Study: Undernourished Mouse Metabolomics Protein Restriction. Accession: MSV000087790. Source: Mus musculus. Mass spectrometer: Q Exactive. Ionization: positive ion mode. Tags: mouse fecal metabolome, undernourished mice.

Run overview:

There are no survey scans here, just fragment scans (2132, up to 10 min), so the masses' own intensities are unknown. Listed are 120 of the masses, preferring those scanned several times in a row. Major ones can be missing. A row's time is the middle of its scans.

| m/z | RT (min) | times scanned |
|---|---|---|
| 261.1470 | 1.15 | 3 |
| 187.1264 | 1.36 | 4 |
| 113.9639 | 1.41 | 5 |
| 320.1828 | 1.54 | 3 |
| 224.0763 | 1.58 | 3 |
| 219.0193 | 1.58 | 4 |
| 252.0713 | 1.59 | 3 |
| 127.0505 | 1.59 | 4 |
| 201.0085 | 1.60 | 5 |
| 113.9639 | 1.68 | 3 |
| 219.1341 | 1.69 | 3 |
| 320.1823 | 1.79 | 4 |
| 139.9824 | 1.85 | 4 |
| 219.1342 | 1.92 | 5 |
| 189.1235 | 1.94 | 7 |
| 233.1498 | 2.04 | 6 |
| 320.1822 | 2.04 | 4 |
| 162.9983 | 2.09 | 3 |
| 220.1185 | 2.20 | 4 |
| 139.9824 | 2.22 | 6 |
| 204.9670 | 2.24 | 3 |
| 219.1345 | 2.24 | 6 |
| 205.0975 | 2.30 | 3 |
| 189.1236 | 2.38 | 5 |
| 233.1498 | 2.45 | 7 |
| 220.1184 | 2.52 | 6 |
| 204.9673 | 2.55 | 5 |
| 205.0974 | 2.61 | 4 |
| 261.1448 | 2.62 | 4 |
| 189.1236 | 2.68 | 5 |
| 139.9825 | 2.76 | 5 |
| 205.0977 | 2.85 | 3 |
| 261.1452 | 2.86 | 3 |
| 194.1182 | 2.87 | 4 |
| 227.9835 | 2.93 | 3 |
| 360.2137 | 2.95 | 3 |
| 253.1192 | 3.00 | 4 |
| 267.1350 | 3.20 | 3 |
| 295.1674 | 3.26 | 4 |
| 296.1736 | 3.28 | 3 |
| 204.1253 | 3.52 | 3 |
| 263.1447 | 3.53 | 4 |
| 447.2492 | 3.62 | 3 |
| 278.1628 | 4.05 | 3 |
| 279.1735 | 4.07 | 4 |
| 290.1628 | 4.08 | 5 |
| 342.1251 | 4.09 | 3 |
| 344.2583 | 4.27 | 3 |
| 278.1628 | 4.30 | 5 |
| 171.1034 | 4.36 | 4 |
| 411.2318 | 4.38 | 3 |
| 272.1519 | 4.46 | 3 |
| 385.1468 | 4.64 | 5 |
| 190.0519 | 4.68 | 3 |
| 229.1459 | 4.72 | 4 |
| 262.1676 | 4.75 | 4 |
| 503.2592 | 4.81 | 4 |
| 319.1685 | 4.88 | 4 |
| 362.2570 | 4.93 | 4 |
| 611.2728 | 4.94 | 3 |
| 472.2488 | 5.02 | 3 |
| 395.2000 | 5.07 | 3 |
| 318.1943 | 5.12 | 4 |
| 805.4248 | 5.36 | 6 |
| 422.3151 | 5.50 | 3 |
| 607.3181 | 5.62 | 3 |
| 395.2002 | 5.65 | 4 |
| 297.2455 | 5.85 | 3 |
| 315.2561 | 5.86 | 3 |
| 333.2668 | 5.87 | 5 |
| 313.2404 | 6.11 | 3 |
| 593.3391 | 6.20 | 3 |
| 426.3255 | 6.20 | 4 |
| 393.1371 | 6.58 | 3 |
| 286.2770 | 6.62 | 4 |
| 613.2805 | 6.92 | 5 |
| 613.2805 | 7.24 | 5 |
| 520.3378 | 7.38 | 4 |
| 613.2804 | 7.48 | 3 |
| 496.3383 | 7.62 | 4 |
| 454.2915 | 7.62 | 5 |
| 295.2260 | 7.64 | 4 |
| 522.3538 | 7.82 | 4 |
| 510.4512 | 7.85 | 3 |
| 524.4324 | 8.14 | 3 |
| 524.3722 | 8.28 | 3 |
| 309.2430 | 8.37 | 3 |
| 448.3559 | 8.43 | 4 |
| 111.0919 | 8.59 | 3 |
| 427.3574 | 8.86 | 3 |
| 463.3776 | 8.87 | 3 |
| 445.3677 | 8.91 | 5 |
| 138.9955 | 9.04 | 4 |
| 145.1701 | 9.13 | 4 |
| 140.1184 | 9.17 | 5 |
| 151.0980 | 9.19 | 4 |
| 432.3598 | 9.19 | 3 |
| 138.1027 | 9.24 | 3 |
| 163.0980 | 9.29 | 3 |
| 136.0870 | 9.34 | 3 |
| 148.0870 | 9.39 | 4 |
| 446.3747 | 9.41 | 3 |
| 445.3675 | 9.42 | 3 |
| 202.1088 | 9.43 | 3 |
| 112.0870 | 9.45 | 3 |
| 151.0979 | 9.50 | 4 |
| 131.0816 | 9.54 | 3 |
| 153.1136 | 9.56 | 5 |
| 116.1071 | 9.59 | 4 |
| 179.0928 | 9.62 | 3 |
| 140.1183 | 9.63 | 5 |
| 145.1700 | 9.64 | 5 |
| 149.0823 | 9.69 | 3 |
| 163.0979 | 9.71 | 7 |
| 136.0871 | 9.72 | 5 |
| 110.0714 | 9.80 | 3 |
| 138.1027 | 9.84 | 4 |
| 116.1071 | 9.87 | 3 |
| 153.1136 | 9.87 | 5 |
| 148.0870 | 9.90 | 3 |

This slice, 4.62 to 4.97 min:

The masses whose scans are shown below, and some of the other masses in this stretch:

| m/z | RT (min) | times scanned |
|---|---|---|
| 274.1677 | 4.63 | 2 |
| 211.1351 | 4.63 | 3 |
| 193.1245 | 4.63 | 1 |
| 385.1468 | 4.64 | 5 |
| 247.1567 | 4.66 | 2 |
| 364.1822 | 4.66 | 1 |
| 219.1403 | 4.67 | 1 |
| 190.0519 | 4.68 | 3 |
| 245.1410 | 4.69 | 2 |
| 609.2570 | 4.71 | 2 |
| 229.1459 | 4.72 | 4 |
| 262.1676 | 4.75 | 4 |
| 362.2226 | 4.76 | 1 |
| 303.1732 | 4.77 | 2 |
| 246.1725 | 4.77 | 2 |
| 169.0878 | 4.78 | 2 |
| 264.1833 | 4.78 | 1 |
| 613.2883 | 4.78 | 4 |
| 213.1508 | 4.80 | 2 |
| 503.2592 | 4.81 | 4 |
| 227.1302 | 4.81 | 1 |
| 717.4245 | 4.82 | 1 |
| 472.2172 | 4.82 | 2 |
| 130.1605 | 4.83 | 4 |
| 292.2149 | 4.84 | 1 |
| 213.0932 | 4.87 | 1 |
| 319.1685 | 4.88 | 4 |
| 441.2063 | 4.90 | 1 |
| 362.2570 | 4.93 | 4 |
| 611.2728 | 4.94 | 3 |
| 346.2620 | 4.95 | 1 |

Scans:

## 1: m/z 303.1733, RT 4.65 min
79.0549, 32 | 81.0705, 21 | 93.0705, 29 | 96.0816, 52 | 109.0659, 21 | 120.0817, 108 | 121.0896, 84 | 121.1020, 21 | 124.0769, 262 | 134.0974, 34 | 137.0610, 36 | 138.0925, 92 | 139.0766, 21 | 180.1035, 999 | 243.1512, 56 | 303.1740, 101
Ion formula C17H23N2O3+; adduct and structure open. Estimated probability 0.99.
Peak formulas, by exact mass: 96.0816 C6H10N+; 120.0817 C8H10N+; 124.0769 C7H10NO+; 138.0925 C8H12NO+; 180.1035 C10H14NO2+; 243.1512 C15H19N2O+ loss of C2H4O2; 303.1740 precursor

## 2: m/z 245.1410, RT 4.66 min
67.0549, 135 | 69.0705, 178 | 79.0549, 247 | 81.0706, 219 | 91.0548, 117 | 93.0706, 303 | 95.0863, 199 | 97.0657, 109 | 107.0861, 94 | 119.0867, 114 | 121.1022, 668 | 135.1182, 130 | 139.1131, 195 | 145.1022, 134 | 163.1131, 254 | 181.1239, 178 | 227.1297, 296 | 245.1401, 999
Tentative composition C12H21O5+. A better scan would help confirm this. Estimated probability 0.63.
Peak formulas, by exact mass: 67.0549 C5H7+; 69.0705 C5H9+; 79.0549 C6H7+; 81.0706 C6H9+; 91.0548 C7H7+; 93.0706 C7H9+; 95.0863 C7H11+; 97.0657 C6H9O+; 107.0861 C8H11+; 119.0867 C9H11+; 121.1022 C9H13+; 135.1182 C10H15+; 139.1131 C9H15O+; 145.1022 C11H13+; 163.1131 C11H15O+; 181.1239 C11H17O2+ loss of CH2O2 + H2O; 227.1297 C12H19O4+ loss of H2O; 245.1401 precursor

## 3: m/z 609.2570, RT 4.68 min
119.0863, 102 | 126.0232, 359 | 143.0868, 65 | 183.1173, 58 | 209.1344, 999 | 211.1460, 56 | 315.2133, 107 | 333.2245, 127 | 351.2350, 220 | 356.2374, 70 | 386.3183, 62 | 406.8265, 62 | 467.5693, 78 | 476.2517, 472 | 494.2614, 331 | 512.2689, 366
Tentative composition C26H45N2O10S2+. Estimated probability 0.76.
Peak formulas, by exact mass: 119.0863 C9H11+; 126.0232 C2H8NO3S+; 143.0868 C11H11+; 183.1173 C14H15+; 494.2614 C23H44NO6S2+; 512.2689 C26H42NO7S+ loss of H3NO3S
Structure candidates for C26H41NO10S2 [M+NH4]+, most likely first: CC(CCC(=O)NCCS(=O)(=O)O)C1CCC2C3C(=O)CC4CC(=O)CCC4(C)C3CC(OS(=O)(=O)O)C12C (in silico), p=11%; CC(CCC(=O)NCCS(=O)(=O)O)C1CCC2C3C(OS(=O)(=O)O)CC4=CC(=O)CCC4(C)C3CC(O)C12C (in silico), p=4%; other, p=85%

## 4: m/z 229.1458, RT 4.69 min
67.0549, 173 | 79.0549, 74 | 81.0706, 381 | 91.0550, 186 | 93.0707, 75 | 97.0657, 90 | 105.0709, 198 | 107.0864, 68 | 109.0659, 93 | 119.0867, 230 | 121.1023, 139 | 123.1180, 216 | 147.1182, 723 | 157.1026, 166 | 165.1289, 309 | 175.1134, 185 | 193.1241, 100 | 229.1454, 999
A weak lead: FA 12:2;O2, C12H20O4, [M+H]+. A better scan would help confirm this. Estimated probability 0.64.
Peak formulas, by exact mass: 67.0549 C5H7+; 79.0549 C6H7+; 81.0706 C6H9+; 91.0550 C7H7+; 93.0707 C7H9+; 97.0657 C6H9O+; 105.0709 C8H9+; 107.0864 C8H11+; 109.0659 C7H9O+; 119.0867 C9H11+; 121.1023 C9H13+; 123.1180 C9H15+; 147.1182 C11H15+; 157.1026 C12H13+; 165.1289 C11H17O+ loss of CH2O2 + H2O; 175.1134 C12H15O+ loss of 3 H2O; 193.1241 C12H17O2+ loss of 2 H2O; 229.1454 precursor

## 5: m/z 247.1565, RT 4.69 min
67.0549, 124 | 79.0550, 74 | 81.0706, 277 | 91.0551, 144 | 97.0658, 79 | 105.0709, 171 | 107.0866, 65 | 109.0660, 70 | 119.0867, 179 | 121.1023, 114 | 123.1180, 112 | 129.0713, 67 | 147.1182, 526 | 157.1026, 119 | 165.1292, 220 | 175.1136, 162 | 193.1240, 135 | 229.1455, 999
Ion formula C12H23O5+; adduct and structure open. Another ion of the same compound would help confirm this. Estimated probability 0.98.
Peak formulas, by exact mass: 67.0549 C5H7+; 79.0550 C6H7+; 81.0706 C6H9+; 91.0551 C7H7+; 97.0658 C6H9O+; 105.0709 C8H9+; 107.0866 C8H11+; 109.0660 C7H9O+; 119.0867 C9H11+; 121.1023 C9H13+; 123.1180 C9H15+; 129.0713 C10H9+; 147.1182 C11H15+; 157.1026 C12H13+; 165.1292 C11H17O+; 175.1136 C12H15O+; 193.1240 C12H17O2+ loss of 3 H2O; 229.1455 C12H21O4+ loss of H2O

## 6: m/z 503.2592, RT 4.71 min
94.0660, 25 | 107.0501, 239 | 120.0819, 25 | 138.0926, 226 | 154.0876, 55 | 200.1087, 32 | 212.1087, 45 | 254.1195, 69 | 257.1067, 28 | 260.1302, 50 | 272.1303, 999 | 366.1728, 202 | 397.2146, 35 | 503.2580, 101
Tentative composition C30H35N2O5+. Estimated probability 0.64.
Peak formulas, by exact mass: 107.0501 C7H7O+; 138.0926 C8H12NO+; 154.0876 C8H12NO2+; 212.1087 C14H14NO+; 254.1195 C16H16NO2+; 260.1302 C15H18NO3+; 272.1303 C16H18NO3+; 366.1728 C22H24NO4+; 503.2580 precursor

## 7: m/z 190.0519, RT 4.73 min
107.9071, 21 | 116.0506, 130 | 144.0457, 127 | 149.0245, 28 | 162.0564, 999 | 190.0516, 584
Ion formula C7H12NO3S+; adduct and structure open.

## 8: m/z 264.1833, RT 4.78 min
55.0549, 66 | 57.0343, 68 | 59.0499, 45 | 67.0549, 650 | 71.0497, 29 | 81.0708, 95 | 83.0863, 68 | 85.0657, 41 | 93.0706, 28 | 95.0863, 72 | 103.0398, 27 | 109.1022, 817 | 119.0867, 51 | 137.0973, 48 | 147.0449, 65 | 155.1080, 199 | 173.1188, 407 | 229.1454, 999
A weak lead: MG 9:1;O, C12H22O5, [M+NH4]+. A better scan would help confirm this. Estimated probability 0.72.
Peak formulas, by exact mass: 55.0549 C4H7+; 57.0343 C3H5O+; 59.0499 C3H7O+; 67.0549 C5H7+; 81.0708 C6H9+; 83.0863 C6H11+; 85.0657 C5H9O+; 95.0863 C7H11+; 109.1022 C8H13+; 119.0867 C9H11+; 137.0973 C9H13O+; 155.1080 C9H15O2+; 173.1188 C9H17O3+ loss of C3H9NO2; 229.1454 C12H21O4+ loss of H2O + NH3

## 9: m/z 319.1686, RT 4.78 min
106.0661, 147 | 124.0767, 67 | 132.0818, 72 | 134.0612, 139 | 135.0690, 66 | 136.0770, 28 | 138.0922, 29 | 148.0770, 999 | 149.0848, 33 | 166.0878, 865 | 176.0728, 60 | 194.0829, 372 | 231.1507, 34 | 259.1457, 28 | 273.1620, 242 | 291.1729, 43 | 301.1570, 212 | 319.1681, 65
Likely formula C17H22N2O4 ([M+H]+, ion C17H23N2O4+). A better scan would help confirm this. Estimated probability 0.75.
Peak formulas, by exact mass: 106.0661 C7H8N+; 124.0767 C7H10NO+; 132.0818 C9H10N+; 134.0612 C8H8NO+; 148.0770 C9H10NO+; 166.0878 C9H12NO2+; 176.0728 C10H10NO2+; 194.0829 C10H12NO3+; 273.1620 C16H21N2O2+ loss of CH2O2; 291.1729 C16H23N2O3+ loss of CO; 301.1570 C17H21N2O3+ loss of H2O; 319.1681 precursor

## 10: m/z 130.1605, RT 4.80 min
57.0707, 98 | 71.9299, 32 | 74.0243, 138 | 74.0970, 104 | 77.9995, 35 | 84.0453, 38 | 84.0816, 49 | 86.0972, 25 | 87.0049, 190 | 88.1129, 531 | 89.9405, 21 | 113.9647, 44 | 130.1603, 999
Ion formula C8H20N+; adduct and structure open. Estimated probability 1.00.
Peak formulas, by exact mass: 57.0707 C4H9+ loss of C4H11N; 74.0970 C4H12N+ loss of C4H8; 86.0972 C5H12N+ loss of C3H8; 88.1129 C5H14N+ loss of C3H6; 130.1603 precursor

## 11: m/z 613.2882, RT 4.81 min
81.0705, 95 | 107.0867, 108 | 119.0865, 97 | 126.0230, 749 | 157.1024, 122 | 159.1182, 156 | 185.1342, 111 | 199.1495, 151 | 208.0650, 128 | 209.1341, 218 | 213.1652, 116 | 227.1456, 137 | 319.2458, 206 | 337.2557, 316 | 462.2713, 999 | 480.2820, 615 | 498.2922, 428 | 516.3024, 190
Tentatively 3-Sulfocholyltaurine, CC(CCC(=O)NCCS(=O)(=O)O)C1CCC2C3C(O)CC4CC(OS(=O)(=O)O)CCC4(C)C3CC(O)C12C or a related isomer (C26H45NO10S2, [M+NH4]+). Estimated probability 0.52.
Peak formulas, by exact mass: 81.0705 C6H9+; 107.0867 C8H11+; 119.0865 C9H11+; 126.0230 C2H8NO3S+; 157.1024 C12H13+; 159.1182 C12H15+; 199.1495 C15H19+; 208.0650 C7H14NO4S+; 498.2922 C23H48NO6S2+; 516.3024 C26H46NO7S+ loss of H3NO3S
Structure candidates for C26H45NO10S2 [M+NH4]+, most likely first: 3-Sulfocholyltaurine, CC(CCC(=O)NCCS(=O)(=O)O)C1CCC2C3C(O)CC4CC(OS(=O)(=O)O)CCC4(C)C3CC(O)C12C, p=26%; CC(CCC(=O)NCCS(=O)(=O)O)C1CCC2C3C(OS(=O)(=O)O)CC4CC(O)CCC4(C)C3CC(O)C12C, p=16%; other, p=58%

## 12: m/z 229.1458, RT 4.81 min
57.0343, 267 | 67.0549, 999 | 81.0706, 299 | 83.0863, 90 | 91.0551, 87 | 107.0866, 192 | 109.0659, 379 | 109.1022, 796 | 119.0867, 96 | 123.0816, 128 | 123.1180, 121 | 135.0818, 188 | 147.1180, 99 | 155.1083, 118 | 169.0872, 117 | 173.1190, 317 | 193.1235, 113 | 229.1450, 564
Elutes with scan 8, and together they fit one molecule, C12H22O5, as [M+NH4]+ there and [M+H-H2O]+ here. That would make the ion C12H21O4+.
Peak formulas, by exact mass: 57.0343 C3H5O+; 67.0549 C5H7+; 81.0706 C6H9+; 83.0863 C6H11+; 91.0551 C7H7+; 107.0866 C8H11+; 109.0659 C7H9O+; 109.1022 C8H13+; 119.0867 C9H11+; 123.0816 C8H11O+; 123.1180 C9H15+; 135.0818 C9H11O+; 147.1180 C11H15+; 155.1083 C9H15O2+ loss of C3H6O2; 169.0872 C9H13O3+ loss of C3H8O; 173.1190 C9H17O3+ loss of C3H4O; 193.1235 C12H17O2+ loss of 2 H2O; 229.1450 precursor

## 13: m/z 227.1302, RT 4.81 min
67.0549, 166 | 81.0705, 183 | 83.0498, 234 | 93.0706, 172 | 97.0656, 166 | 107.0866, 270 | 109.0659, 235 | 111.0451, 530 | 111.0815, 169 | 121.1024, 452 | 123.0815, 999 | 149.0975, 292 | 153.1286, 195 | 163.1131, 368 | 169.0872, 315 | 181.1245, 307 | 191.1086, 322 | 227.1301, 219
Likely formula C12H18O4 ([M+H]+, ion C12H19O4+). A better scan would help confirm this. Estimated probability 0.77.
Peak formulas, by exact mass: 67.0549 C5H7+; 81.0705 C6H9+; 83.0498 C5H7O+; 93.0706 C7H9+; 97.0656 C6H9O+; 107.0866 C8H11+; 109.0659 C7H9O+; 111.0451 C6H7O2+; 111.0815 C7H11O+; 121.1024 C9H13+; 123.0815 C8H11O+; 149.0975 C10H13O+ loss of C2H6O3; 153.1286 C10H17O+ loss of C2H2O3; 163.1131 C11H15O+ loss of CH2O2 + H2O; 169.0872 C9H13O3+ loss of C3H6O; 181.1245 C11H17O2+ loss of CH2O2; 191.1086 C12H15O2+ loss of 2 H2O; 227.1301 precursor

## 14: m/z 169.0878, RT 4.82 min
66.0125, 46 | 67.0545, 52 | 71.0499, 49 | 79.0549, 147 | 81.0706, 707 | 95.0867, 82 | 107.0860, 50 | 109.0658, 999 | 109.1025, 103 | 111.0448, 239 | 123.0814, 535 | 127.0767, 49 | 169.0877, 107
Tentative composition C9H13O3+. A better scan would help confirm this. Estimated probability 0.83.
Peak formulas, by exact mass: 67.0545 C5H7+; 71.0499 C4H7O+ loss of C5H6O2; 79.0549 C6H7+ loss of C3H6O3; 81.0706 C6H9+ loss of C3H4O3; 95.0867 C7H11+ loss of C2H2O3; 107.0860 C8H11+ loss of CH2O3; 109.0658 C7H9O+ loss of C2H4O2; 111.0448 C6H7O2+ loss of C3H6O; 123.0814 C8H11O+ loss of CH2O2; 127.0767 C7H11O2+ loss of C2H2O; 169.0877 precursor
Structure candidates for C9H12O3 [M+H]+, most likely first: 3-methyl-2-(3-oxobutyl)-2H-furan-5-one, CC(=O)CCC1OC(=O)C=C1C, p=19%; 3,5-dimethyl-5-(2-oxopropyl)furan-2-one, CC(=O)CC1(C)C=C(C)C(=O)O1, p=10%; CC(=O)CCC1=C(C)COC1=O (in silico), p=4%; other, p=67%

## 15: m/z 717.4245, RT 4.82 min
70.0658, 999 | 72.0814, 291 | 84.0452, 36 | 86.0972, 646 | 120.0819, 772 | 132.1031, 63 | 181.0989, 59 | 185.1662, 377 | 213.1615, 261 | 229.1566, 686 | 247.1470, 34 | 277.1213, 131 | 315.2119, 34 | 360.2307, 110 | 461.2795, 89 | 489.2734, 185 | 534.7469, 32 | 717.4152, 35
Likely formula C36H56N6O9 ([M+H]+, ion C36H57N6O9+). A better scan would help confirm this. Estimated probability 0.79.
Peak formulas, by exact mass: 70.0658 C4H8N+; 72.0814 C4H10N+; 86.0972 C5H12N+; 120.0819 C8H10N+; 132.1031 C6H14NO2+; 181.0989 C9H13N2O2+; 185.1662 C10H21N2O+; 213.1615 C11H21N2O2+; 717.4152 precursor

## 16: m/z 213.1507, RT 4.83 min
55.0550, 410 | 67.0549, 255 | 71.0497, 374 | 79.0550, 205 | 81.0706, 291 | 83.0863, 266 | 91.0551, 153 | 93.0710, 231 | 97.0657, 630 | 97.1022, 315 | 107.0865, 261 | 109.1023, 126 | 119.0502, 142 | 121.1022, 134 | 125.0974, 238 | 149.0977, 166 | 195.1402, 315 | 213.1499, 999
Ion formula C12H21O3+; adduct and structure open. Estimated probability 1.00.
Peak formulas, by exact mass: 55.0550 C4H7+; 67.0549 C5H7+; 71.0497 C4H7O+; 79.0550 C6H7+; 81.0706 C6H9+; 83.0863 C6H11+; 91.0551 C7H7+; 93.0710 C7H9+; 97.0657 C6H9O+; 97.1022 C7H13+; 107.0865 C8H11+; 109.1023 C8H13+; 121.1022 C9H13+ loss of C3H8O3; 125.0974 C8H13O+ loss of C4H8O2; 149.0977 C10H13O+; 195.1402 C12H19O2+ loss of H2O; 213.1499 precursor

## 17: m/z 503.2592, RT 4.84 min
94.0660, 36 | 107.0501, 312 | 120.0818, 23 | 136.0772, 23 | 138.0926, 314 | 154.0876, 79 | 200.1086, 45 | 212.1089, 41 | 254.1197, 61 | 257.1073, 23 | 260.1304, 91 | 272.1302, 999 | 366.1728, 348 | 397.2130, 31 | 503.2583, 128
Tentative composition C30H35N2O5+. Estimated probability 0.64.
Peak formulas, by exact mass: 107.0501 C7H7O+; 138.0926 C8H12NO+; 154.0876 C8H12NO2+; 200.1086 C13H14NO+; 212.1089 C14H14NO+; 254.1197 C16H16NO2+; 260.1304 C15H18NO3+; 272.1302 C16H18NO3+; 366.1728 C22H24NO4+; 503.2583 precursor

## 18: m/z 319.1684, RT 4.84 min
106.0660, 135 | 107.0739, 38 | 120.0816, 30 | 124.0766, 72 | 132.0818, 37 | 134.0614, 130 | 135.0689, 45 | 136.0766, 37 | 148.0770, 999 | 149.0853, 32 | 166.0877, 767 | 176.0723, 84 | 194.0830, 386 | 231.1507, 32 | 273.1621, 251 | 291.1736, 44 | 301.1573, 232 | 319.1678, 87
Likely formula C17H22N2O4 ([M+H]+, ion C17H23N2O4+). A better scan would help confirm this. Estimated probability 0.75.
Peak formulas, by exact mass: 106.0660 C7H8N+; 124.0766 C7H10NO+; 134.0614 C8H8NO+; 148.0770 C9H10NO+; 166.0877 C9H12NO2+; 176.0723 C10H10NO2+; 194.0830 C10H12NO3+; 273.1621 C16H21N2O2+ loss of CH2O2; 291.1736 C16H23N2O3+ loss of CO; 301.1573 C17H21N2O3+ loss of H2O; 319.1678 precursor

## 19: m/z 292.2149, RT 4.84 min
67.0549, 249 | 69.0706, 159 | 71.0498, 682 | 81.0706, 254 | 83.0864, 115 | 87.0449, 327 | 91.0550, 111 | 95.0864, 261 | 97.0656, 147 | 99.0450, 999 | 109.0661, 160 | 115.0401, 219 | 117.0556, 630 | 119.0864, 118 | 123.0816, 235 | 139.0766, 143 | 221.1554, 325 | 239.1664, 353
A weak lead: FA 14:1;O3, C14H26O5, [M+NH4]+. Estimated probability 0.72.
Peak formulas, by exact mass: 67.0549 C5H7+; 69.0706 C5H9+; 71.0498 C4H7O+; 81.0706 C6H9+; 83.0864 C6H11+; 87.0449 C4H7O2+; 91.0550 C7H7+; 95.0864 C7H11+; 97.0656 C6H9O+; 99.0450 C5H7O2+; 109.0661 C7H9O+; 115.0401 C5H7O3+; 117.0556 C5H9O3+; 119.0864 C9H11+; 123.0816 C8H11O+; 139.0766 C8H11O2+; 221.1554 C14H21O2+; 239.1664 C14H23O3+ loss of 2 H2O + NH3

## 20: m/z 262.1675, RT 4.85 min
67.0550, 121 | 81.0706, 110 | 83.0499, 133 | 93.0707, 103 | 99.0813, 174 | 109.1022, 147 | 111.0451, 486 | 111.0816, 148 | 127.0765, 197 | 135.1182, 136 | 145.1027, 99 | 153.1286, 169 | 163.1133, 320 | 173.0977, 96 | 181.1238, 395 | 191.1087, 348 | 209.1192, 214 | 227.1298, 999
Tentative composition C12H24NO5+. A better scan would help confirm this. Estimated probability 0.71.
Peak formulas, by exact mass: 67.0550 C5H7+; 81.0706 C6H9+; 83.0499 C5H7O+; 93.0707 C7H9+; 99.0813 C6H11O+; 109.1022 C8H13+; 111.0451 C6H7O2+; 111.0816 C7H11O+; 127.0765 C7H11O2+; 135.1182 C10H15+; 145.1027 C11H13+; 153.1286 C10H17O+; 163.1133 C11H15O+; 173.0977 C12H13O+; 181.1238 C11H17O2+; 191.1087 C12H15O2+; 209.1192 C12H17O3+ loss of 2 H2O + NH3; 227.1298 C12H19O4+ loss of H2O + NH3
Structure candidates for C12H20O5 [M+NH4]+, most likely first: 4-Oxododecanedioic acid, O=C(O)CCCCCCCC(=O)CCC(=O)O, p=29%; other, p=71%

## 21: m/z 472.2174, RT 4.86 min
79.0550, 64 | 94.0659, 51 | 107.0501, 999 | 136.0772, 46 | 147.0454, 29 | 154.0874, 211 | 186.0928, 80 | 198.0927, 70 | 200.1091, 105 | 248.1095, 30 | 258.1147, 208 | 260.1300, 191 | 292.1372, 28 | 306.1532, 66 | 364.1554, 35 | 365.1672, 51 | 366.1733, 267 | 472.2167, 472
Tentative composition C22H34NO10+. A better scan would help confirm this. Estimated probability 0.85.
Peak formulas, by exact mass: 79.0550 C6H7+; 107.0501 C7H7O+; 154.0874 C8H12NO2+; 186.0928 C12H12NO+; 198.0927 C13H12NO+; 200.1091 C13H14NO+; 258.1147 C15H16NO3+; 260.1300 C15H18NO3+; 306.1532 C13H24NO7+; 366.1733 C15H28NO9+; 472.2167 precursor

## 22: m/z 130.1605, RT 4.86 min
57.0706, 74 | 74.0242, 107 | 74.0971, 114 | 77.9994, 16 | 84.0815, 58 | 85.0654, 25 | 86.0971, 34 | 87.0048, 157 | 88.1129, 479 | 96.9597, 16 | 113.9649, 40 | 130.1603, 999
Tentative composition C8H20N+. A better scan would help confirm this. Estimated probability 0.78.
Peak formulas, by exact mass: 57.0706 C4H9+ loss of C4H11N; 74.0971 C4H12N+ loss of C4H8; 86.0971 C5H12N+ loss of C3H8; 88.1129 C5H14N+ loss of C3H6; 130.1603 precursor

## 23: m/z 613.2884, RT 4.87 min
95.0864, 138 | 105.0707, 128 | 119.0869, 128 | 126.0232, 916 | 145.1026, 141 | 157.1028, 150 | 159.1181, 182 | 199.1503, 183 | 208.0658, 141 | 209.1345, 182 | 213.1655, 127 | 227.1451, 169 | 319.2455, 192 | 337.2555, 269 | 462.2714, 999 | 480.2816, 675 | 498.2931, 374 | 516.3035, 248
Tentatively 3-Sulfocholyltaurine, CC(CCC(=O)NCCS(=O)(=O)O)C1CCC2C3C(O)CC4CC(OS(=O)(=O)O)CCC4(C)C3CC(O)C12C or a related isomer (C26H45NO10S2, [M+NH4]+). Estimated probability 0.52.
Peak formulas, by exact mass: 95.0864 C7H11+; 105.0707 C8H9+; 119.0869 C9H11+; 126.0232 C2H8NO3S+; 145.1026 C11H13+; 157.1028 C12H13+; 159.1181 C12H15+; 208.0658 C7H14NO4S+; 498.2931 C23H48NO6S2+; 516.3035 C26H46NO7S+ loss of H3NO3S
Structure candidates for C26H45NO10S2 [M+NH4]+, most likely first: 3-Sulfocholyltaurine, CC(CCC(=O)NCCS(=O)(=O)O)C1CCC2C3C(O)CC4CC(OS(=O)(=O)O)CCC4(C)C3CC(O)C12C, p=26%; CC(CCC(=O)NCCS(=O)(=O)O)C1CCC2C3C(OS(=O)(=O)O)CC4CC(O)CCC4(C)C3CC(O)C12C, p=16%; other, p=58%

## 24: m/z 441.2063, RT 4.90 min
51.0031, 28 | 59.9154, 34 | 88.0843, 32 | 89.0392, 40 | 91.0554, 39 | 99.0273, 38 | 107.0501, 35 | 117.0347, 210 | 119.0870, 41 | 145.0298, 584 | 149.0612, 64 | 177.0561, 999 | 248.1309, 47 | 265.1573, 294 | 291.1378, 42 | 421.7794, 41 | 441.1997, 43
Likely Diferuloyl putrescine, COc1cc(C=CC(=O)NCCCCNC(=O)C=Cc2ccc(O)c(OC)c2)ccc1O (C24H28N2O6, [M+H]+). A better scan would help confirm this. Estimated probability 0.78.
Peak formulas, by exact mass: 117.0347 C8H5O+; 119.0870 C9H11+; 145.0298 C9H5O2+; 149.0612 C9H9O2+ from *C=Cc1ccc(O)c(OC)c1; 177.0561 C10H9O3+ feruloyl acylium; 441.1997 precursor
Structure candidates for C24H28N2O6 [M+H]+, most likely first: Diferuloyl putrescine, COc1cc(C=CC(=O)NCCCCNC(=O)C=Cc2ccc(O)c(OC)c2)ccc1O, p=78%; other, p=22%

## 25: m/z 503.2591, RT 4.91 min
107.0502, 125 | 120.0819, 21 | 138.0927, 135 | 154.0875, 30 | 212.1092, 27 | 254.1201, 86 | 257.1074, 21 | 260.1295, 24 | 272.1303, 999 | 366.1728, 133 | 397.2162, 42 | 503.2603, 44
Tentative composition C30H35N2O5+. Estimated probability 0.64.
Peak formulas, by exact mass: 107.0502 C7H7O+; 138.0927 C8H12NO+; 254.1201 C16H16NO2+; 272.1303 C16H18NO3+; 366.1728 C22H24NO4+; 503.2603 precursor

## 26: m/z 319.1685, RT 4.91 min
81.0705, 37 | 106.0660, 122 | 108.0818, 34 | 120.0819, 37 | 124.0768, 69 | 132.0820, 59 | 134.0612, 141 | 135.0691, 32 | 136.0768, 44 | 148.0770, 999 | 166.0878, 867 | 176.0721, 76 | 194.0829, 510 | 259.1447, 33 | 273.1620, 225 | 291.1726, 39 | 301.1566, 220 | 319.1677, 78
Likely formula C17H22N2O4 ([M+H]+, ion C17H23N2O4+). A better scan would help confirm this. Estimated probability 0.75.
Peak formulas, by exact mass: 106.0660 C7H8N+; 124.0768 C7H10NO+; 132.0820 C9H10N+; 134.0612 C8H8NO+; 136.0768 C8H10NO+; 148.0770 C9H10NO+; 166.0878 C9H12NO2+; 176.0721 C10H10NO2+; 194.0829 C10H12NO3+; 273.1620 C16H21N2O2+ loss of CH2O2; 301.1566 C17H21N2O3+ loss of H2O; 319.1677 precursor

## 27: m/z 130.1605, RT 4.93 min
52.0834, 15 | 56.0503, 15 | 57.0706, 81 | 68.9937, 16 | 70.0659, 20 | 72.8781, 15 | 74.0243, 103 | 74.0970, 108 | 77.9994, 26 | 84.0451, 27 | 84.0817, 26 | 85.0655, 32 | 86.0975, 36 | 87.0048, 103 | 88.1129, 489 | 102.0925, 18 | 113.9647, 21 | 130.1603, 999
Ion formula C8H20N+; adduct and structure open. Estimated probability 1.00.
Peak formulas, by exact mass: 57.0706 C4H9+ loss of C4H11N; 74.0970 C4H12N+ loss of C4H8; 86.0975 C5H12N+ loss of C3H8; 88.1129 C5H14N+ loss of C3H6; 130.1603 precursor

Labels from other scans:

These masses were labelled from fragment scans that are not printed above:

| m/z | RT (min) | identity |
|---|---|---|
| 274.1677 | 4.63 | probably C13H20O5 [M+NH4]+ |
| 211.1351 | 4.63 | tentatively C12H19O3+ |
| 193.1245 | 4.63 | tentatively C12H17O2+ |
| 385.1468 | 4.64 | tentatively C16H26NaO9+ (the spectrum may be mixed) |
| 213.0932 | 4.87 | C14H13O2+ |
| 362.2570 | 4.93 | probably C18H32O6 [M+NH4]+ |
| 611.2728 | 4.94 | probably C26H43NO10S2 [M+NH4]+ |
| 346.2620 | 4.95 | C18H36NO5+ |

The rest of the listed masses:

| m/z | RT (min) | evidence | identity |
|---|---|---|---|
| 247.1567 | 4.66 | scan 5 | probably C12H23O5+ |
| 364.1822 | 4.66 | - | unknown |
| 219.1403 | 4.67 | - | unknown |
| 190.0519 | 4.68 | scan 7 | probably C7H12NO3S+ |
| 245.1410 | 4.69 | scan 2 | tentatively C12H21O5+ |
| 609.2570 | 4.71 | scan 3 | tentatively C26H45N2O10S2+ |
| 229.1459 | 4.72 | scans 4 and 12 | tentatively FA 12:2;O2, C12H20O4 [M+H]+ |
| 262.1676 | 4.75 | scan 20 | tentatively C12H24NO5+ |
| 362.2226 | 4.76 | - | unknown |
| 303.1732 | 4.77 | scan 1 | C17H23N2O3+ |
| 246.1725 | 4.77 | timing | probably [M+NH4]+ of the molecule that gives 229.1459 (tentatively FA 12:2;O2) |
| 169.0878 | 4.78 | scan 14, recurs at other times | tentatively C9H13O3+ (perhaps background, or a peak's tail) |
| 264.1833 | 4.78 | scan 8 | tentatively MG 9:1;O, C12H22O5 [M+NH4]+ |
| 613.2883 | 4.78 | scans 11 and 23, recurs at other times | tentatively 3-Sulfocholyltaurine or an isomer, C26H45NO10S2 [M+NH4]+ (perhaps background, or a peak's tail) |
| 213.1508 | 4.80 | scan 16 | C12H21O3+ |
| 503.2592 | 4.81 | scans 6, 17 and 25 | tentatively C30H35N2O5+ |
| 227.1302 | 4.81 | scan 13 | probably C12H18O4 [M+H]+ |
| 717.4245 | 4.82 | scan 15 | probably C36H56N6O9 [M+H]+ |
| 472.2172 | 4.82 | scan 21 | tentatively C22H34NO10+ |
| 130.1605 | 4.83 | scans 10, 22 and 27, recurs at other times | C8H20N+ (perhaps background, or a peak's tail) |
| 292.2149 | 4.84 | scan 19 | tentatively FA 14:1;O3, C14H26O5 [M+NH4]+ |
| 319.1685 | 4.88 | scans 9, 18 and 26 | probably C17H22N2O4 [M+H]+ |
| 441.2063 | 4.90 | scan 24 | likely Diferuloyl putrescine, C24H28N2O6 [M+H]+ |

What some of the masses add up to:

- At 4.72 min, 2 masses probably come from one molecule, tentatively FA 12:2;O2 (C12H20O4): 229.1459 [M+H]+ and 246.1725 [M+NH4]+.